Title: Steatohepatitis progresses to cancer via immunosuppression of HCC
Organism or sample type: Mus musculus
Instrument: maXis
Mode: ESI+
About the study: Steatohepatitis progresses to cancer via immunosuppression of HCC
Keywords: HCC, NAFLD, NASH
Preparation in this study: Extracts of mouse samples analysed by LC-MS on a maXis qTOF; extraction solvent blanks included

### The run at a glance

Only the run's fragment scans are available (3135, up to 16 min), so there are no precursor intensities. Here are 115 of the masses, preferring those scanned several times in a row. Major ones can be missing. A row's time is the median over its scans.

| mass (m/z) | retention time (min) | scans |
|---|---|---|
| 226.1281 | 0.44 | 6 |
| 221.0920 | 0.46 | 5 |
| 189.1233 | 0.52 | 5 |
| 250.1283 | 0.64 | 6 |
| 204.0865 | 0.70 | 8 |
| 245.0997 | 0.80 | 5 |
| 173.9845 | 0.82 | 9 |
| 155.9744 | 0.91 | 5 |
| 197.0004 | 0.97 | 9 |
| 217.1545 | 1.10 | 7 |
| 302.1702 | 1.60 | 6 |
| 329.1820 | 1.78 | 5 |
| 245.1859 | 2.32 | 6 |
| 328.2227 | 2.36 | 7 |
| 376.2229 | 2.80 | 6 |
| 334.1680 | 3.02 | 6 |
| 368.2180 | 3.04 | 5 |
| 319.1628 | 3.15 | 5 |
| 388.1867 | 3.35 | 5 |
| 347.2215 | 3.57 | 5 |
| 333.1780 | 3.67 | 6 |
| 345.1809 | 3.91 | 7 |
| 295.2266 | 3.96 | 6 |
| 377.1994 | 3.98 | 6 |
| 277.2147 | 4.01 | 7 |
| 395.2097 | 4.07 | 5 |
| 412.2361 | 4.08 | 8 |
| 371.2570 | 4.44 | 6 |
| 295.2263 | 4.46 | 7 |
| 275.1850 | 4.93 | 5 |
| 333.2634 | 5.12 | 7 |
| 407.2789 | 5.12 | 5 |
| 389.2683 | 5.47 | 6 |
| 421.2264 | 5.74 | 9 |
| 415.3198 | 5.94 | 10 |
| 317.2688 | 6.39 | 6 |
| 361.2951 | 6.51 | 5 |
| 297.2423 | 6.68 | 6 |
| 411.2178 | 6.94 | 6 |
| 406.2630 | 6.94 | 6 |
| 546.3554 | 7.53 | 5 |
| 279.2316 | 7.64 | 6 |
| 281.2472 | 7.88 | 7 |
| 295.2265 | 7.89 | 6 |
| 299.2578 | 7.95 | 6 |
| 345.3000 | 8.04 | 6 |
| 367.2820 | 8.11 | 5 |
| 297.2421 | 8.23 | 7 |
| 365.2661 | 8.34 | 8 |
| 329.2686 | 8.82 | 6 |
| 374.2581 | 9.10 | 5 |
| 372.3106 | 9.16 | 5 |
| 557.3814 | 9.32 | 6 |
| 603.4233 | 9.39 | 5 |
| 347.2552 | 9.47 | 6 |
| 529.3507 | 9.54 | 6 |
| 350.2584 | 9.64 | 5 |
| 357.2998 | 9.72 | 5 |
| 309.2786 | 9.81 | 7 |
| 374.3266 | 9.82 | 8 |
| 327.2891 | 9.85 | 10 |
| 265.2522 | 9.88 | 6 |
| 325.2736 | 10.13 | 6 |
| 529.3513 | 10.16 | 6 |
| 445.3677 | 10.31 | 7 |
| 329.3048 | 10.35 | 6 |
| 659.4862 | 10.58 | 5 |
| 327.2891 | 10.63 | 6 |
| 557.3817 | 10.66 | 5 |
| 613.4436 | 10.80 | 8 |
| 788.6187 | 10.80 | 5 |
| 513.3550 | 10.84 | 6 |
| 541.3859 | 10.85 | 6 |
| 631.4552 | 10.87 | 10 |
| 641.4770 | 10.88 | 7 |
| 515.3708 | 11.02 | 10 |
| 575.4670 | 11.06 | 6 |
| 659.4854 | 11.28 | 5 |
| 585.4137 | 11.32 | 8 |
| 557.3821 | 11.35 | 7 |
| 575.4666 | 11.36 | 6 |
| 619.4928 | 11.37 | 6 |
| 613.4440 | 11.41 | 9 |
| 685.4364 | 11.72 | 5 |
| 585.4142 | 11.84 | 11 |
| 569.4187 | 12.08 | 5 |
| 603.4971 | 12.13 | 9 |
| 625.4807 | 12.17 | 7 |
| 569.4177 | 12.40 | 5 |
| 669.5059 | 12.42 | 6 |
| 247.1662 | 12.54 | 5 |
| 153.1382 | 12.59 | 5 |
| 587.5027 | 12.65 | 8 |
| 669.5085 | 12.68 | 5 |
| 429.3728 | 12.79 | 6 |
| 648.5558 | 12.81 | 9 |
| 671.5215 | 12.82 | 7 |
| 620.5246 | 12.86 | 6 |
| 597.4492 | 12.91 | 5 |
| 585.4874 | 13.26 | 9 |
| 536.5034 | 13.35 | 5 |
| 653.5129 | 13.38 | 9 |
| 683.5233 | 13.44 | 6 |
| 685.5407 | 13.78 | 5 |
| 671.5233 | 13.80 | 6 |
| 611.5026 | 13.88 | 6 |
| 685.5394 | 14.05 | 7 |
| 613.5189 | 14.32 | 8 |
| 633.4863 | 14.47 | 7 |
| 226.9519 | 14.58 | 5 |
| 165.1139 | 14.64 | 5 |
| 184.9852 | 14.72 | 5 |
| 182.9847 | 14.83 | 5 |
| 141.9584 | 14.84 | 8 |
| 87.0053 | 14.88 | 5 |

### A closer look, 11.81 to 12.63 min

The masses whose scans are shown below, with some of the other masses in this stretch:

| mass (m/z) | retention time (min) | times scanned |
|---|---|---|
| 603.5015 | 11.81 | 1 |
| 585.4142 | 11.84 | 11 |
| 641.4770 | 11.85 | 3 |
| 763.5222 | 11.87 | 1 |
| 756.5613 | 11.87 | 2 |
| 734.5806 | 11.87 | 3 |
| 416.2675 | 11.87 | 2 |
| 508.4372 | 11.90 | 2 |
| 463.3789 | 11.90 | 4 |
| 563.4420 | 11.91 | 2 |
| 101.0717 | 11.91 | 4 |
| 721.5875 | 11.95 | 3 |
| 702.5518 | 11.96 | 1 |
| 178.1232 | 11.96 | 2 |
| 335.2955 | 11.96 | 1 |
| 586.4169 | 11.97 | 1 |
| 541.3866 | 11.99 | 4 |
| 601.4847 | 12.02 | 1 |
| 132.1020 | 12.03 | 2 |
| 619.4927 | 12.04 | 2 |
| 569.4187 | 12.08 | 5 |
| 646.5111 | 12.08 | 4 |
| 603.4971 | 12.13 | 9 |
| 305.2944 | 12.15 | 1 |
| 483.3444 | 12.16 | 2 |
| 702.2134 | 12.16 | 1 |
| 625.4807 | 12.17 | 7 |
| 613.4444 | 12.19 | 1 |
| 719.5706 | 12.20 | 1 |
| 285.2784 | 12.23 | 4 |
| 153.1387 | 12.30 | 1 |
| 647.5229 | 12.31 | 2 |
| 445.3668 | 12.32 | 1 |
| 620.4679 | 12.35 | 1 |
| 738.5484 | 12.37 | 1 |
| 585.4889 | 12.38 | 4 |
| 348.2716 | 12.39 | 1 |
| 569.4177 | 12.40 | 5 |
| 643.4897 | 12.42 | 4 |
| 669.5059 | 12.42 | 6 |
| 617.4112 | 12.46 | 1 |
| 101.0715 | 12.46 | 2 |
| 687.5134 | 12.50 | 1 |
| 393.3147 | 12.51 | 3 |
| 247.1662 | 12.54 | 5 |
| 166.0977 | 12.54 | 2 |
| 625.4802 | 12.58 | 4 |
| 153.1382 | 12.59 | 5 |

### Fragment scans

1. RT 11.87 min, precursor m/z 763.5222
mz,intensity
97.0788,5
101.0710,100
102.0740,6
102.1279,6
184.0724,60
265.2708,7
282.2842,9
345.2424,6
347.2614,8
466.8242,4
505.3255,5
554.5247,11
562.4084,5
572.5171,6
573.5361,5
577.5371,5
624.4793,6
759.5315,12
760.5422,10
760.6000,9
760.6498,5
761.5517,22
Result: Ion formula probably C39H76N2O10P+. Estimated probability 0.58.
Peak assignments: 572.5171 C34H71NO3P+; 505.3255 C21H50N2O9P+; 345.2424 C22H33O3+; 102.1279 C6H16N+; 101.0710 C4H9N2O+

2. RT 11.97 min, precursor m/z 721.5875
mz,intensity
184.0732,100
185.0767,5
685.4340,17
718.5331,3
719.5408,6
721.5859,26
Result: A weak lead: PC O-31:1, C39H78NO7P, [M+NH4]+. This scan alone may not settle the call. Estimated probability 0.69.
Peak assignments: 721.5859 precursor; 184.0732 C5H15NO4P+

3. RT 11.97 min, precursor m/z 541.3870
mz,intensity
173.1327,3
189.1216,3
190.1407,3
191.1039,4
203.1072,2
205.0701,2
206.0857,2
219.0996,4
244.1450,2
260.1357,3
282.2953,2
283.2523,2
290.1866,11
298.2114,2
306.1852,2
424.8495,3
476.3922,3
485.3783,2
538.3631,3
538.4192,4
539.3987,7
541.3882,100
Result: Ion formula probably C34H53O5+. This scan alone may not settle the call.

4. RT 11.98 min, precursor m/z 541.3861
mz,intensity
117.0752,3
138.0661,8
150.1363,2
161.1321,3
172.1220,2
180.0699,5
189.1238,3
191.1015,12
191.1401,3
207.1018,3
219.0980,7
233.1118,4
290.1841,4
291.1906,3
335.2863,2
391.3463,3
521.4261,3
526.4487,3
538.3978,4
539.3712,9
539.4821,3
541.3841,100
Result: By mass alone: 161.1321 C12H17+, 138.0661 C6H8N3O+. No formula scored well. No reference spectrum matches.

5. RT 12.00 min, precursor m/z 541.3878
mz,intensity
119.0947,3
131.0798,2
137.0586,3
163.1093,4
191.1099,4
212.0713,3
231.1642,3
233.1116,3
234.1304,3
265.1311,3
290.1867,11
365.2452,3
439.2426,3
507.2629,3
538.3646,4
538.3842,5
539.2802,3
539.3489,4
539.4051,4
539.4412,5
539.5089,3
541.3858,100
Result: Ion formula probably C34H53O5+. This scan alone may not settle the call.

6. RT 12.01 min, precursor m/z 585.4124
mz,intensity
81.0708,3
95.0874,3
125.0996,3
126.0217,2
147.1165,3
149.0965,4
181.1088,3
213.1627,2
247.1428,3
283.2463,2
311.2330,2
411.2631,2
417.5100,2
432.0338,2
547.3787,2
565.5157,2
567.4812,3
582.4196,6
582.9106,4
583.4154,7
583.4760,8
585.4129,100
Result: By mass alone: 149.0965 C10H13O+, 147.1165 C11H15+, 81.0708 C6H9+. No formula scored well. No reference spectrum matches.

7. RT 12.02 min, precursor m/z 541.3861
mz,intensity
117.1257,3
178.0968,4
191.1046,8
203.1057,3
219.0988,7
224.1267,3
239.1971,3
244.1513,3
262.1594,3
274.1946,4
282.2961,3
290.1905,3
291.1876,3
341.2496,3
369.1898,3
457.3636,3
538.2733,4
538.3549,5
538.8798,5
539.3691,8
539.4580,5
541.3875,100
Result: Ion formula probably C34H53O5+. This scan alone may not settle the call.

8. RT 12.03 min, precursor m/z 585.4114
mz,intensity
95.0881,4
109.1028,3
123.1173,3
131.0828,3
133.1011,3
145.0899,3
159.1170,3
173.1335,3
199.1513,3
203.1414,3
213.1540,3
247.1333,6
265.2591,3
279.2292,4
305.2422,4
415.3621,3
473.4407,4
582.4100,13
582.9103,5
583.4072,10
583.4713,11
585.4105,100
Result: By mass alone: 173.1335 C13H17+, 159.1170 C12H15+, 133.1011 C10H13+, 123.1173 C9H15+. No formula scored well. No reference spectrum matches.

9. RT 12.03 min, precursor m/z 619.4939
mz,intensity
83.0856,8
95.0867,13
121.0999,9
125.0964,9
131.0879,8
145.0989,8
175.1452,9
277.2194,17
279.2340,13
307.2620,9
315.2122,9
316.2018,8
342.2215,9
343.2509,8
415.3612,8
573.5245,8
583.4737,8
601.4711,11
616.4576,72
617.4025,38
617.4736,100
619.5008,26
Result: Ion formula probably C38H67O6+.

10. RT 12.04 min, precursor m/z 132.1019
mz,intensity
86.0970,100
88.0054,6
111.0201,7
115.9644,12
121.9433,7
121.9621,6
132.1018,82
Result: Likely formula C6H13NO2 ([M+H]+, ion C6H14NO2+). This scan alone may not settle the call. Estimated probability 0.92.
Ranked candidates for C6H13NO2 [M+H]+: Isoleucine, CCC(C)C(N)C(=O)O, p=0.16; Leucine, CC(C)CC(N)C(=O)O, p=0.04; none of these, p=0.80
Peak assignments: 132.1018 precursor; 86.0970 C5H12N+

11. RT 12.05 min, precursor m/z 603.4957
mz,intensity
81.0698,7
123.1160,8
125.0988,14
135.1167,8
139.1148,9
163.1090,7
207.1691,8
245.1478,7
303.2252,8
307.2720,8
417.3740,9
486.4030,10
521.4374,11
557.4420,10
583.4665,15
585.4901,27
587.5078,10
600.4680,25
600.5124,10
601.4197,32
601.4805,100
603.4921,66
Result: By mass alone: 135.1167 C10H15+, 81.0698 C6H9+. No formula scored well. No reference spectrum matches.

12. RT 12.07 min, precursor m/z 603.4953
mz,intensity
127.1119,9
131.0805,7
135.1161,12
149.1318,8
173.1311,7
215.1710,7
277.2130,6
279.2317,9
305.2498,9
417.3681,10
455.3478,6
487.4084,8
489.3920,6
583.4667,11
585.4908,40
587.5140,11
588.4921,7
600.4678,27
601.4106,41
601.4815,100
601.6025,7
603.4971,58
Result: Ion formula probably C38H67O5+. This scan alone may not settle the call.

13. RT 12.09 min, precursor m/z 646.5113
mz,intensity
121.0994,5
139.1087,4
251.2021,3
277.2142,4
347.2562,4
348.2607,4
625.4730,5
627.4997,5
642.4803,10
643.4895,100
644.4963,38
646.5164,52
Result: Ion formula probably C40H69O6+. What was isolated is the M+1 isotope of that ion.

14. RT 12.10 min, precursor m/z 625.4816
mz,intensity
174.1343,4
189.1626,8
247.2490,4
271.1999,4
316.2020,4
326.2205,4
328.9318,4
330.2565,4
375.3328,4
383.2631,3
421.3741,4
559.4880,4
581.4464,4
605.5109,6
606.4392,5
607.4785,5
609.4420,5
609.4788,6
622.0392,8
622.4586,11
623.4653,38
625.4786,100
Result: By mass alone: 174.1343 C6H16N5O+. No formula scored well. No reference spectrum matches.

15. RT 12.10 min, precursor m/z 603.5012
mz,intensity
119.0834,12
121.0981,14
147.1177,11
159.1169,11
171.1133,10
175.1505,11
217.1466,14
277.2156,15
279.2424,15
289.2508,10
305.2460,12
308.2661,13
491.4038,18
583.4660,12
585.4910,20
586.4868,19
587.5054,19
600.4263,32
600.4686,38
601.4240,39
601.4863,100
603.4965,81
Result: Ion formula probably C38H67O5+. This scan alone may not settle the call.

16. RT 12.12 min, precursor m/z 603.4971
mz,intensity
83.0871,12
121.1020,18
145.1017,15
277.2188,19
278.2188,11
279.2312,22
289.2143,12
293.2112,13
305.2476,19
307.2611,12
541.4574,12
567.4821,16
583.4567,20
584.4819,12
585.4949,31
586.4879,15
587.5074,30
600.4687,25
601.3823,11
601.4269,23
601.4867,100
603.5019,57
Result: Ion formula probably C38H67O5+.

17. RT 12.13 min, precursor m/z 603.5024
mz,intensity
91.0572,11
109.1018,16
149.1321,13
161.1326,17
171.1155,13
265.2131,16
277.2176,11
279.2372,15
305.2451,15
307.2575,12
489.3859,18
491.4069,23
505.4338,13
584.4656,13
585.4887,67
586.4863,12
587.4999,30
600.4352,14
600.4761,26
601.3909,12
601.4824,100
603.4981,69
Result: By mass alone: 161.1326 C12H17+, 149.1321 C11H17+, 109.1018 C8H13+. No formula scored well. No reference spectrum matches.

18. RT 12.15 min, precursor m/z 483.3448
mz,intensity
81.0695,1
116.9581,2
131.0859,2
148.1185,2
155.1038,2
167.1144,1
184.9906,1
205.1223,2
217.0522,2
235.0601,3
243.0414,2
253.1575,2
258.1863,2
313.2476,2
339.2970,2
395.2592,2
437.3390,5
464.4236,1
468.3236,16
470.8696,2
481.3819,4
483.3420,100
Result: Neutral losses: CH2O2 to 437.3390. By mass alone: 131.0859 C10H11+, 81.0695 C6H9+. No formula scored well. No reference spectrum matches.

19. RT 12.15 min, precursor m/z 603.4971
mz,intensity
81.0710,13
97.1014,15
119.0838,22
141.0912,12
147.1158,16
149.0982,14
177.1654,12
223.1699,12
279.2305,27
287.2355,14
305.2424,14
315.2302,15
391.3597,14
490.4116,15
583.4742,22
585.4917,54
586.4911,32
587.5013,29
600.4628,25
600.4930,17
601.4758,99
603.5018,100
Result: Ion formula probably C38H67O5+.

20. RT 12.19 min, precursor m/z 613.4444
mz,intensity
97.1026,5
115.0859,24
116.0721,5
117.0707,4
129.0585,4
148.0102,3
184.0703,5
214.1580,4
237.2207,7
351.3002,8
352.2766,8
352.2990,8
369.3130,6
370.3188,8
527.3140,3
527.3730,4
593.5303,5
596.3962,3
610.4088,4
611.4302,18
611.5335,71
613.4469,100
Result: By mass alone: 117.0707 C9H9+, 115.0859 C5H11N2O+. No formula scored well. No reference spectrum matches.

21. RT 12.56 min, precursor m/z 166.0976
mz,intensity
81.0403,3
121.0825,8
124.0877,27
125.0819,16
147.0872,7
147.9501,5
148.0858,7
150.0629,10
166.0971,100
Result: Ion formula probably C8H12N3O+.

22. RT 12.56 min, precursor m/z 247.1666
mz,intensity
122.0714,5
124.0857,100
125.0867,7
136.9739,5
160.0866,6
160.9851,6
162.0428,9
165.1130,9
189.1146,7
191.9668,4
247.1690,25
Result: Ion formula probably C12H19N6+. This scan alone may not settle the call.

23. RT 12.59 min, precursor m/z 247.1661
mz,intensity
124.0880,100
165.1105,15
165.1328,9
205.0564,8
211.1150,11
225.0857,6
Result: Ion formula probably C12H19N6+. This scan alone may not settle the call.

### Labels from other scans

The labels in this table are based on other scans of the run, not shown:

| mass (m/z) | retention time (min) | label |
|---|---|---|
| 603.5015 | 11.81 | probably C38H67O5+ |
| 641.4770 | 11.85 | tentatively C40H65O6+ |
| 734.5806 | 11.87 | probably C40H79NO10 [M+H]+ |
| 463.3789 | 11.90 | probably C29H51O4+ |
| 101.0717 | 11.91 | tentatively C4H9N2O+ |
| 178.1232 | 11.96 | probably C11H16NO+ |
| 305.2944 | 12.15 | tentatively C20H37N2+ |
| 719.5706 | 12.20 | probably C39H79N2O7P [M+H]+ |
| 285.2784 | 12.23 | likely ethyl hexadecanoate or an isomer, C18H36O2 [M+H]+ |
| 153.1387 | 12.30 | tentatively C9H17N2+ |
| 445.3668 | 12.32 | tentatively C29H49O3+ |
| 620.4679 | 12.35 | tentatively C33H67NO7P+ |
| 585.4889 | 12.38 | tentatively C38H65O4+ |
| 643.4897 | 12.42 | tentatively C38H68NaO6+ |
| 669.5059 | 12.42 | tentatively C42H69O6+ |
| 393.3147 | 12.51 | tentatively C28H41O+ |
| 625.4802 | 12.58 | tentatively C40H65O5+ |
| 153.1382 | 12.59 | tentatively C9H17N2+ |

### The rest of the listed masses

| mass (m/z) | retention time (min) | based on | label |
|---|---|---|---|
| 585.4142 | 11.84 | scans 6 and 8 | unknown |
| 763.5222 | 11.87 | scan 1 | tentatively C39H76N2O10P+ |
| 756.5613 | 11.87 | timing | probably [M+Na]+ of the molecule that gives 734.5806 (C40H79NO10) |
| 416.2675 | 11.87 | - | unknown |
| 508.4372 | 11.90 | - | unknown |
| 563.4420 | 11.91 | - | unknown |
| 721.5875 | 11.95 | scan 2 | tentatively PC O-31:1, C39H78NO7P [M+NH4]+ |
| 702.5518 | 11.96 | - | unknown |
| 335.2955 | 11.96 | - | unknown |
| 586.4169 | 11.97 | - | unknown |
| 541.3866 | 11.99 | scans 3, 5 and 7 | tentatively C34H53O5+ |
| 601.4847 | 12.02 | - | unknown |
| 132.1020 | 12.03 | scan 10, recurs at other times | probably C6H13NO2 [M+H]+ (perhaps background, or a peak's tail) |
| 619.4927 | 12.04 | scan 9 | tentatively C38H67O6+ |
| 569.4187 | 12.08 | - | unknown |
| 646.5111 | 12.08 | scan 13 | perhaps an isotope peak of C40H69O6+ |
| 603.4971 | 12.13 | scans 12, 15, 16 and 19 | tentatively C38H67O5+ |
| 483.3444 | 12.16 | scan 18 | unknown |
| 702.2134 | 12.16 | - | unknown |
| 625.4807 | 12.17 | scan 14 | unknown |
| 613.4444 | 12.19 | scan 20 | unknown |
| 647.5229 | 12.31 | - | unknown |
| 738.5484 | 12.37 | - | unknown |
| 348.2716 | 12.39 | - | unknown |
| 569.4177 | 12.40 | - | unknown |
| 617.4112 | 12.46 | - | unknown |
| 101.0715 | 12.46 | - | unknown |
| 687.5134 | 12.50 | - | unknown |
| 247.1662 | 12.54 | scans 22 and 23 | tentatively C12H19N6+ |
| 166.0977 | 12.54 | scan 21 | tentatively C8H12N3O+ |

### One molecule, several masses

- At 11.87 min, 2 masses probably come from one molecule, C40H79NO10: 734.5806 [M+H]+ and 756.5613 [M+Na]+.